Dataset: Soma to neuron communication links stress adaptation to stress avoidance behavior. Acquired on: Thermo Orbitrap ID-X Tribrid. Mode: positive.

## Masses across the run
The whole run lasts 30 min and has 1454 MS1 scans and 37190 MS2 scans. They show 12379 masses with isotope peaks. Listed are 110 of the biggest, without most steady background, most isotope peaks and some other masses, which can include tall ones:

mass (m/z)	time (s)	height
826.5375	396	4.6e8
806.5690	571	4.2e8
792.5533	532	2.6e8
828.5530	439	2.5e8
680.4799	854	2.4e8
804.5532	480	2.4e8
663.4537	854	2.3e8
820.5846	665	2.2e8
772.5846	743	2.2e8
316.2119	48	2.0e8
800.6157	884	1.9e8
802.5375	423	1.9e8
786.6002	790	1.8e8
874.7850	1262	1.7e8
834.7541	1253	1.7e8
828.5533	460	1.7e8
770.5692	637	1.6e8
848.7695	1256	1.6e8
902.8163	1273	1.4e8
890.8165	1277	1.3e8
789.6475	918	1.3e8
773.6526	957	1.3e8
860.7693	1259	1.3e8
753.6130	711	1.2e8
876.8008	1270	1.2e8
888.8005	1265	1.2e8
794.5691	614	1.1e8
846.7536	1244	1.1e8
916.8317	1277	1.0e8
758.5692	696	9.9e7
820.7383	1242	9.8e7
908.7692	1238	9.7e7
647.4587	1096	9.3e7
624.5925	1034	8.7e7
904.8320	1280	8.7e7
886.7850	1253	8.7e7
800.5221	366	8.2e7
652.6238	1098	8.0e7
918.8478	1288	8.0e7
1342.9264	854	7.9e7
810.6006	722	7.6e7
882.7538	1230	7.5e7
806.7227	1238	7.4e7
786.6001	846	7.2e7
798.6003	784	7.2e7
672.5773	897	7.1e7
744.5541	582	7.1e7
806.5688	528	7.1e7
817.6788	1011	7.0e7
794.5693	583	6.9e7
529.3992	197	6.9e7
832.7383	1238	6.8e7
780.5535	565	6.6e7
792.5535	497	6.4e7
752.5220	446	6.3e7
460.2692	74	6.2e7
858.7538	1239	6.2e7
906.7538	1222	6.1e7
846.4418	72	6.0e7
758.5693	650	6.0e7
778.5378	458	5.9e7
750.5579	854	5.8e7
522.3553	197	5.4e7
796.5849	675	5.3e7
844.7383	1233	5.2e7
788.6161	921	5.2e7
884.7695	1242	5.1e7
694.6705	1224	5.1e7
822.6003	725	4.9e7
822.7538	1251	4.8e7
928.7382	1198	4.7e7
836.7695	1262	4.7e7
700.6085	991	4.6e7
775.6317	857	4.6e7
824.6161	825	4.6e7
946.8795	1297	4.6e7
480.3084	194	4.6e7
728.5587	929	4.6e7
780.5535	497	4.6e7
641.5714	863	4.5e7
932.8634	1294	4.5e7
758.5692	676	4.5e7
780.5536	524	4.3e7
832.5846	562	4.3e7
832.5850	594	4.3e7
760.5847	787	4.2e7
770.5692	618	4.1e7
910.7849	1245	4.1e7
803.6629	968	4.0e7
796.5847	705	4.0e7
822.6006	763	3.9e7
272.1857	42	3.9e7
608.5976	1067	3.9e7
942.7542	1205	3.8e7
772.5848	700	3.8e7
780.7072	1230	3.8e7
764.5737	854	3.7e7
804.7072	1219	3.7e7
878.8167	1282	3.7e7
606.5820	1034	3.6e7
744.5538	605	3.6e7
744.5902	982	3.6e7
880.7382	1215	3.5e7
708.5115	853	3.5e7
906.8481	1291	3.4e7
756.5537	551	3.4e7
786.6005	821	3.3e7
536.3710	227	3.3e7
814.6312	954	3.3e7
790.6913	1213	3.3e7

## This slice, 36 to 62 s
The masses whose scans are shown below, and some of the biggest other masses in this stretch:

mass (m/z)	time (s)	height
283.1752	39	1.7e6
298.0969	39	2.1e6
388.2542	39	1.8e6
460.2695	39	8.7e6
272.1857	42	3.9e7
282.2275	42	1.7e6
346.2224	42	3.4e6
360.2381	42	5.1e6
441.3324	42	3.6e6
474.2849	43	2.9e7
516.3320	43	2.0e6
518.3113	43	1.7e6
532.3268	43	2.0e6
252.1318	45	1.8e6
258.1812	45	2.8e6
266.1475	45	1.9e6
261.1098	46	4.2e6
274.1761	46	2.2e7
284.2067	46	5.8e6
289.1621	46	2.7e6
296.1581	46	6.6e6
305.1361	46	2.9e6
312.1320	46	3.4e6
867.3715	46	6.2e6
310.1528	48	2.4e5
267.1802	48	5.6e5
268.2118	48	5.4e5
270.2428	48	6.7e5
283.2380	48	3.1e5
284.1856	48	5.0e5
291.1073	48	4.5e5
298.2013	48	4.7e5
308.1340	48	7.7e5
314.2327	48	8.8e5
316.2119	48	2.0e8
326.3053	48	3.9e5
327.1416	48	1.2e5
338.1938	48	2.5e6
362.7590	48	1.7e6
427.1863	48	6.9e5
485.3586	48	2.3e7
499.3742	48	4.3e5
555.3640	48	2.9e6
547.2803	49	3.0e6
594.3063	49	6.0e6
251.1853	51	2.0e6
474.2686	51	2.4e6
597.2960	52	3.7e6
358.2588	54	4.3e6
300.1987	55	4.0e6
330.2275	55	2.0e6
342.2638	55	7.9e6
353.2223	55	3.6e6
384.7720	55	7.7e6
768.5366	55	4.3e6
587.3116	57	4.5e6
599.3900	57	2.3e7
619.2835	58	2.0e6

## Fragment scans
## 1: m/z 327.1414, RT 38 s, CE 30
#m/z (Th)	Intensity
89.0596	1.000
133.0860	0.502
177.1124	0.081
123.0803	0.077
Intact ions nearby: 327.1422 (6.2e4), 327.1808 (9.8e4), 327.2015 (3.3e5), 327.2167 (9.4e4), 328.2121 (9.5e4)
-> Tentative composition C14H24NaO7+. This ion alone may not settle the call. The spectrum may be mixed.
Annotated peaks:
  89.0596 C4H9O2+
  123.0803 C8H11O+
  133.0860 C6H13O3+
  177.1124 C8H17O4+

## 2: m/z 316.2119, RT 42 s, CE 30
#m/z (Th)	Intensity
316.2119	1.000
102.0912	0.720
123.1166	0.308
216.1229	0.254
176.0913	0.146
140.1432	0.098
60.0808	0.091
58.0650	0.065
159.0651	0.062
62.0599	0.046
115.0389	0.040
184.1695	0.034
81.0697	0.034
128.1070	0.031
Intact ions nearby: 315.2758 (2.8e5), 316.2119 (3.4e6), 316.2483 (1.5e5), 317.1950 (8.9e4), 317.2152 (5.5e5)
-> [M+H]+ of C16H29NO5; a weak lead is COC(=O)CCC(=O)OCCN1C(C)(C)CC(O)CC1(C)C or something close to it.
Annotated peaks:
  58.0650 C3H8N+
  60.0808 C3H10N+
  62.0599 C2H8NO+
  81.0697 C6H9+
  102.0912 C5H12NO+
  115.0389 C5H7O3+
  123.1166 C9H15+
  128.1070 C7H14NO+
  140.1432 C9H18N+
  159.0651 C7H11O4+
  176.0913 C7H14NO4+
  184.1695 C11H22NO+
  216.1229 C10H18NO4+
  316.2119 precursor
Candidates for C16H29NO5 [M+H]+, with the chance of each:
  COC(=O)CCC(=O)OCCN1C(C)(C)CC(O)CC1(C)C 33%
  C=C(CC(=O)OC)OOCCN1C(C)(C)CC(O)CC1(C)C 13%
  CC1(C)CC(O)CC(C)(C)N1CCOC(=O)CCCC(=O)O (in silico) 4%
  other 50%

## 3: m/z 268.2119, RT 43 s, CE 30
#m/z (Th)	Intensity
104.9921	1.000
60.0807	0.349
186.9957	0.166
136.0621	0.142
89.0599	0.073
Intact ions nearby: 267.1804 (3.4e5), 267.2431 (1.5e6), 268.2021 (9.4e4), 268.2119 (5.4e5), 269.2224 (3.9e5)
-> Composition C12H30NO5+; not identified further. This scan alone may not settle the call. Some main peaks are unassigned, so the spectrum may be mixed. The spectrum may be mixed.

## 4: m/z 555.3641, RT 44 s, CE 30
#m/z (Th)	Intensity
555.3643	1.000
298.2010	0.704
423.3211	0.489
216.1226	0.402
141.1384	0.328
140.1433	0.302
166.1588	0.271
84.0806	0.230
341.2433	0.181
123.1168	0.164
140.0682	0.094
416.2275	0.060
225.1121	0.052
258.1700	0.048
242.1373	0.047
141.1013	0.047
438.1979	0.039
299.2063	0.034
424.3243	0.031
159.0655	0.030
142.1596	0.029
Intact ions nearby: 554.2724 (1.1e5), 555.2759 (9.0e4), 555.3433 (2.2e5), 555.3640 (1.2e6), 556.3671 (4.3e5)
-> C29H51N2O8+; most likely C29H50N2O8 as [M+H]+. No structure assigned. This scan alone may not settle the call.
Annotated peaks:
  84.0806 C5H10N+
  123.1168 C9H15+
  140.1433 C9H18N+
  141.1013 C7H13N2O+
  141.1384 C8H17N2+
  142.1596 C9H20N+
  159.0655 C7H11O4+
  166.1588 C11H20N+
  216.1226 C10H18NO4+
  225.1121 C12H17O4+
  242.1373 C12H20NO4+
  258.1700 C13H24NO4+
  298.2010 C16H28NO4+
  341.2433 C18H33N2O4+
  416.2275 C20H34NO8+
  423.3211 C24H43N2O4+
  555.3643 precursor

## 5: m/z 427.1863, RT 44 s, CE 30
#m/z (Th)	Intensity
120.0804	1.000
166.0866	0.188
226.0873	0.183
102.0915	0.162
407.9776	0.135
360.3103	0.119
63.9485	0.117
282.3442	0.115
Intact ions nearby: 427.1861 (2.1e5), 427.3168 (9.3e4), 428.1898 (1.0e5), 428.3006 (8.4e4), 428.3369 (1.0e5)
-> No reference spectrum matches. Formula: undetermined. Small ions: 120.0804 C8H10N+, 102.0915 C5H12NO+. Commonly read as 120.0804 (phenylalanine immonium), though other structures fit.

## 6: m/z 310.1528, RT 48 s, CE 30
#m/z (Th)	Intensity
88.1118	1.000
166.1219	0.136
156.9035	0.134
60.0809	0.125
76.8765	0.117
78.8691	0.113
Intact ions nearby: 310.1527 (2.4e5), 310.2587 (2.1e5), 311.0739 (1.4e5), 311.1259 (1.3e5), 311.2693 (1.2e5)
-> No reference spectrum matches. Ranked ion formulas (unconfirmed): C12H25ClN3O4+ 0.08. Small ions: 166.1219 C10H16NO+, 88.1118 C5H14N+, 60.0809 C3H10N+.

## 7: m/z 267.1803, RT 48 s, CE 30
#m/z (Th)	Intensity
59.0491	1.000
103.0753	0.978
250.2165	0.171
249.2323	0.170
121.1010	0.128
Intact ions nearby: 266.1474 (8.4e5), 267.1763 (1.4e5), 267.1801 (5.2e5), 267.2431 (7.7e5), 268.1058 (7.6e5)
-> C12H27O6+; most likely C12H26O6 as [M+H]+. No structure assigned. Class: Organooxygen compounds.
Annotated peaks:
  59.0491 C3H7O+
  103.0753 C5H11O2+
  121.1010 C9H13+

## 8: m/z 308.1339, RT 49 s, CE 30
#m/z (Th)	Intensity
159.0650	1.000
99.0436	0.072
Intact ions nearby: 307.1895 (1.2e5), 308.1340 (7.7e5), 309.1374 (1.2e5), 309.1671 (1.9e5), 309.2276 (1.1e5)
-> Composition C12H22NO8+; not identified further.
Annotated peaks:
  99.0436 C5H7O2+
  159.0650 C7H11O4+

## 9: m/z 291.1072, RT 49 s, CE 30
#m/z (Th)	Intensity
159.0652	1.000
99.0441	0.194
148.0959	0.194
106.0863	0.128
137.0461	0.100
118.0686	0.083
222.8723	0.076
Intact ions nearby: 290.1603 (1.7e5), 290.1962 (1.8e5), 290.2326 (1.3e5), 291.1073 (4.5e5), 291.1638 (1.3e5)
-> Composition C12H19O8+; not identified further. This scan alone may not settle the call.
Annotated peaks:
  99.0441 C5H7O2+
  159.0652 C7H11O4+

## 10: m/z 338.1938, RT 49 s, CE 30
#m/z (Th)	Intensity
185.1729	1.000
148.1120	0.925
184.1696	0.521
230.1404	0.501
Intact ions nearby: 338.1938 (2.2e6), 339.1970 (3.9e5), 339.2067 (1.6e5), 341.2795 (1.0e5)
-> Comes out with scan 2, and together they fit one molecule, C16H29NO5, as [M+H]+ there and [M+Na]+ here. The ion is then C16H29NNaO5+.

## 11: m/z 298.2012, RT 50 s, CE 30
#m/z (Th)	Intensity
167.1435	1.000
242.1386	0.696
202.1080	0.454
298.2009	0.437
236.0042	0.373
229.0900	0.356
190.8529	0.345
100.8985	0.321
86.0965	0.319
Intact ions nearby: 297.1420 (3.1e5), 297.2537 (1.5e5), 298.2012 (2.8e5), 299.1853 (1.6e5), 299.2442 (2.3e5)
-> Appears at about the same time as scan 4, which has this ion among its fragments, so it may be a piece broken off in the ion source. Without that clue: Tentative composition C16H28NO4+.
Annotated peaks:
  86.0965 C5H12N+
  167.1435 C11H19O+
  202.1080 C9H16NO4+ (loss of C7H12)
  242.1386 C12H20NO4+ (loss of C4H8)
  298.2009 precursor

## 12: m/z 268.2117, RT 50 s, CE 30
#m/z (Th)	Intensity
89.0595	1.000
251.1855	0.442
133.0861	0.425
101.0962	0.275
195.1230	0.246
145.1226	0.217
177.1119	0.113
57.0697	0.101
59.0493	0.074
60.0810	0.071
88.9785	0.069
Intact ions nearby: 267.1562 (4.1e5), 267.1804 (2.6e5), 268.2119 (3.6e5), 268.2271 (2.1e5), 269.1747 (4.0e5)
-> Best structure, with high confidence: Tetraethyleneglycol monobutyl ether, CCCCOCCOCCOCCOCCO (C12H26O5, [M+NH4]+). Class: Organooxygen compounds.
Annotated peaks:
  57.0697 C4H9+
  59.0493 C3H7O+
  89.0595 C4H9O2+
  101.0962 C6H13O+
  133.0861 C6H13O3+
  145.1226 C8H17O2+
  195.1230 C8H19O5+ (loss of C4H11N)
  251.1855 C12H27O5+ (loss of NH3)
Candidates for C12H26O5 [M+NH4]+, with the chance of each:
  Tetraethyleneglycol monobutyl ether, CCCCOCCOCCOCCOCCO 90%
  other 10%

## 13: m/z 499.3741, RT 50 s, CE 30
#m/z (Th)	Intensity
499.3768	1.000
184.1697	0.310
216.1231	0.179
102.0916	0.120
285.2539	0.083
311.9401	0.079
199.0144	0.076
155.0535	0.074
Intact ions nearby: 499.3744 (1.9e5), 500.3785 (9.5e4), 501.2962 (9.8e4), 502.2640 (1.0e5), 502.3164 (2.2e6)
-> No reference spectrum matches. Ranked ion formulas (unconfirmed): C27H51N2O6+ 0.73. Assuming C27H51N2O6+: fragment formulas: 285.2539 C16H33N2O2+, 216.1231 C10H18NO4+, 184.1697 C11H22NO+, 102.0916 C5H12NO+.

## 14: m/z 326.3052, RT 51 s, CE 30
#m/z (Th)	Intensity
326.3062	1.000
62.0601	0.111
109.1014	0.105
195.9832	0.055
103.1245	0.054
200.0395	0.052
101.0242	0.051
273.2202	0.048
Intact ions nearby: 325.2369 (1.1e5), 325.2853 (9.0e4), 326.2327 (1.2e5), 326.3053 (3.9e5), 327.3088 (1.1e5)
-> N-acylethanolamine; NAE 18:1; C20H39NO2; [M+H]+.
Annotated peaks:
  62.0601 C2H8NO+
  109.1014 C8H13+
  326.3062 precursor

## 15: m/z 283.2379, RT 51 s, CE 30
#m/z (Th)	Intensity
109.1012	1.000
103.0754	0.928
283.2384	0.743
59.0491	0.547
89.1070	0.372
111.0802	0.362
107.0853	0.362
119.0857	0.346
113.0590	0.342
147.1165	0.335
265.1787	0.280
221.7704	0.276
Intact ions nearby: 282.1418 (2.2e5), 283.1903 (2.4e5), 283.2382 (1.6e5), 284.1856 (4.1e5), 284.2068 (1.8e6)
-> Composition C16H31N2O2+; not identified further. This ion alone may not settle the call.
Annotated peaks:
  59.0491 C3H7O+
  89.1070 C4H13N2+
  103.0754 C5H11O2+
  107.0853 C8H11+
  109.1012 C8H13+
  111.0802 C7H11O+
  113.0590 C6H9O2+
  119.0857 C9H11+
  147.1165 C11H15+
  283.2384 precursor

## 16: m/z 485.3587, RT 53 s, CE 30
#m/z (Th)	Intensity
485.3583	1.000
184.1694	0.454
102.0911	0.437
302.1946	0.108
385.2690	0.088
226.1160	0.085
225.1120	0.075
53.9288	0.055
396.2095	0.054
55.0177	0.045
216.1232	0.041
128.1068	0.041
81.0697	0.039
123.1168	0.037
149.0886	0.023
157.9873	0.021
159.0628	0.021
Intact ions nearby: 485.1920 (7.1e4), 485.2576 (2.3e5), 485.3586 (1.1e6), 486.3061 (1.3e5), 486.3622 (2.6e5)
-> Composition C26H49N2O6+; not identified further.
Annotated peaks:
  55.0177 C3H3O+
  81.0697 C6H9+
  102.0911 C5H12NO+
  123.1168 C9H15+
  128.1068 C7H14NO+
  184.1694 C11H22NO+
  216.1232 C10H18NO4+
  225.1120 C12H17O4+
  385.2690 C20H37N2O5+
  485.3583 precursor

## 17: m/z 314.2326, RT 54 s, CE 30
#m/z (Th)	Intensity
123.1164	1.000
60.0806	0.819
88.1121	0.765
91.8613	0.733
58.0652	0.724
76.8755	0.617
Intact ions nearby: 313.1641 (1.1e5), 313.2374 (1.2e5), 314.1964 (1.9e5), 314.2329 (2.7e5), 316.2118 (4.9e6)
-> Tentative composition C17H32NO4+. This scan alone may not settle the call. The spectrum may be mixed.
Annotated peaks:
  58.0652 C3H8N+
  60.0806 C3H10N+
  88.1121 C5H14N+
  123.1164 C9H15+

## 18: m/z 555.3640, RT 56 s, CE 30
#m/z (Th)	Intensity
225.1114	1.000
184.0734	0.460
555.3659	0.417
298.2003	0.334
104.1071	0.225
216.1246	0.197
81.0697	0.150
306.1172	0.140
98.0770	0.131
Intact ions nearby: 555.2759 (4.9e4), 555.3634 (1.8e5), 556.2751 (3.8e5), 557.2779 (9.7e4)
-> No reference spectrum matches. Formula: undetermined. Small ions: 104.1071 C5H14NO+, 81.0697 C6H9+. Commonly read as 104.1071 (choline), though other structures fit.

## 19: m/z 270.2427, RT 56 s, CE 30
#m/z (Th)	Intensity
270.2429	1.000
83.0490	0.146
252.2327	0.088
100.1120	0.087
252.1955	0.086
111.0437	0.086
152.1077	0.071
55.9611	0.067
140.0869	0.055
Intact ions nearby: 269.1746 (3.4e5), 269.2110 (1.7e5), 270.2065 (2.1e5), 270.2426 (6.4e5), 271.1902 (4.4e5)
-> Composition C16H32NO2+; not identified further.
Annotated peaks:
  83.0490 C5H7O+
  100.1120 C6H14N+
  111.0437 C6H7O2+
  252.2327 C16H30NO+ (loss of H2O)
  270.2429 precursor

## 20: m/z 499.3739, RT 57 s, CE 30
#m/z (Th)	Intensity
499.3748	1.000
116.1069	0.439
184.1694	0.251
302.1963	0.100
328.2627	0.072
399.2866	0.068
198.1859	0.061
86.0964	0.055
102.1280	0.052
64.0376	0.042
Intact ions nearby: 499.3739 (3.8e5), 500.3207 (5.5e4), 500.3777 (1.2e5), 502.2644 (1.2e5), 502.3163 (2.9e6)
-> C27H51N2O6+; most likely C27H50N2O6 as [M+H]+. No structure assigned.
Annotated peaks:
  86.0964 C5H12N+
  102.1280 C6H16N+
  116.1069 C6H14NO+
  184.1694 C11H22NO+
  302.1963 C15H28NO5+
  499.3748 precursor

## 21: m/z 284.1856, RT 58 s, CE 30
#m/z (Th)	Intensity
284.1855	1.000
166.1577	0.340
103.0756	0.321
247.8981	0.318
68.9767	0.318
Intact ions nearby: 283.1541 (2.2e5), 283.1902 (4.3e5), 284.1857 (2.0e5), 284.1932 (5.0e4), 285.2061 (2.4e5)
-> Tentative composition C15H26NO4+. This scan alone may not settle the call. The spectrum may be mixed.

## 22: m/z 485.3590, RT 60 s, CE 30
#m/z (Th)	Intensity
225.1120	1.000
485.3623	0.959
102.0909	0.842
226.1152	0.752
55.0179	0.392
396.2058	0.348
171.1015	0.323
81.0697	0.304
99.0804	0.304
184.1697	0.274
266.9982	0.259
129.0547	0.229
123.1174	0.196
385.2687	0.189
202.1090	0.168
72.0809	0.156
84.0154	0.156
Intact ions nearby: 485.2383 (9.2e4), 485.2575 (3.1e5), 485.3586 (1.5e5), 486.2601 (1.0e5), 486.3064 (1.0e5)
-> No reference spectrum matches. Ranked ion formulas (unconfirmed): C26H49N2O6+ 0.59. Assuming C26H49N2O6+: assigned product ions: 385.2687 C20H37N2O5+, 225.1120 C12H17O4+, 184.1697 C11H22NO+, 171.1015 C9H15O3+, 129.0547 C6H9O3+, 123.1174 C9H15+, 102.0909 C5H12NO+, 99.0804 C6H11O+, 81.0697 C6H9+, 72.0809 C4H10N+, 55.0179 C3H3O+. The spectrum may be mixed.

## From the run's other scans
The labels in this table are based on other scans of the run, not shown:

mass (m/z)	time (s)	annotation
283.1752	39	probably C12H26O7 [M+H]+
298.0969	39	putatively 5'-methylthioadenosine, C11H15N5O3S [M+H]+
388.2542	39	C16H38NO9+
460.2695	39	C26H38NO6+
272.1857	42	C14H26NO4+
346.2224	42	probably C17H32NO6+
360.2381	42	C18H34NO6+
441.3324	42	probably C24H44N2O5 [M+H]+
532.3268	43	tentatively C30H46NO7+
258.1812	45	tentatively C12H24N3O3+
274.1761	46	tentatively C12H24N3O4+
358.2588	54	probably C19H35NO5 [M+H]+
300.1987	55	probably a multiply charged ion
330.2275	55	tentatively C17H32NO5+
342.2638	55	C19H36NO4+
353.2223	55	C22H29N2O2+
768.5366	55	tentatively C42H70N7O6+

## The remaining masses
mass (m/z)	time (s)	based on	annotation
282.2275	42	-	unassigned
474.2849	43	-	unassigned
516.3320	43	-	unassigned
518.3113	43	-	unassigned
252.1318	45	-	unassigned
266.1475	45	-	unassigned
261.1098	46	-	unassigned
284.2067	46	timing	probably [M+NH4]+ of the molecule that gives 267.1802 (C12H26O6)
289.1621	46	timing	probably [M+Na]+ of the molecule that gives 267.1802 (C12H26O6)
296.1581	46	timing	probably [M+Na]+ of the molecule that gives 274.1761 (tentatively C12H23N3O4)
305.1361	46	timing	probably [M+K]+ of the molecule that gives 267.1802 (C12H26O6)
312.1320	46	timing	probably [M+K]+ of the molecule that gives 274.1761 (tentatively C12H23N3O4)
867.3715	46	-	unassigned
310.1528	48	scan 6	unassigned
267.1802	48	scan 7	probably C12H26O6 [M+H]+
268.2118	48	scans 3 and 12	Tetraethyleneglycol monobutyl ether, C12H26O5 [M+NH4]+, usually a lab contaminant
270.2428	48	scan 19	C16H32NO2+
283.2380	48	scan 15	probably C16H31N2O2+
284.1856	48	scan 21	tentatively C15H26NO4+ (the spectrum may be mixed)
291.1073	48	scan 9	probably C12H19O8+
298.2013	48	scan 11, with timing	C16H28NO4+, probably an in-source fragment of the molecule that gives 555.3640 (C29H50N2O8)
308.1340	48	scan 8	C12H22NO8+
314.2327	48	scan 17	tentatively C17H32NO4+ (the spectrum may be mixed)
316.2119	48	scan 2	tentatively COC(=O)CCC(=O)OCCN1C(C)(C)CC(O)CC1(C)C or an isomer, C16H29NO5 [M+H]+, usually a lab contaminant
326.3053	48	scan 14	NAE 18:1, C20H39NO2 [M+H]+
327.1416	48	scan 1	tentatively C14H24NaO7+ (the spectrum may be mixed)
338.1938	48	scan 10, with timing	probably [M+Na]+ of the molecule that gives 316.2119 (tentatively COC(=O)CCC(=O)OCCN1C(C)(C)CC(O)CC1(C)C or an isomer), usually a lab contaminant
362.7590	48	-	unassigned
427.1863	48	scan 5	unassigned
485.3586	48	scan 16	C26H49N2O6+
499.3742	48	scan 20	probably C27H50N2O6 [M+H]+
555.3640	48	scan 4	probably C29H50N2O8 [M+H]+
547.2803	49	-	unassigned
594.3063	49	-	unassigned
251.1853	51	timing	probably [M+H]+ of the molecule that gives 268.2118 (Tetraethyleneglycol monobutyl ether), usually a lab contaminant
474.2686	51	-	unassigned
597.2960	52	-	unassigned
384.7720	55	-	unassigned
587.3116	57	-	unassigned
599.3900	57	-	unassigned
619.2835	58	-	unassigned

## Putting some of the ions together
- At 46 s, 3 masses probably come from one molecule, C12H23N3O4: 274.1761 [M+H]+, 296.1581 [M+Na]+ and 312.1320 [M+K]+.
- At 48 s, 2 masses probably come from one molecule, Tetraethyleneglycol monobutyl ether (C12H26O5), usually a lab contaminant: 268.2118 [M+NH4]+ and 251.1853 [M+H]+.
- At 48 s, 2 masses probably come from one molecule, tentatively COC(=O)CCC(=O)OCCN1C(C)(C)CC(O)CC1(C)C or an isomer (C16H29NO5), usually a lab contaminant: 316.2119 [M+H]+ and 338.1938 [M+Na]+.
- At 48 s, 2 masses probably come from one molecule, C29H50N2O8: 555.3640 [M+H]+ and 298.2013 fragment.
- At 48 s, 4 masses probably come from one molecule, C12H26O6: 267.1802 [M+H]+, 289.1621 [M+Na]+, 284.2067 [M+NH4]+ and 305.1361 [M+K]+.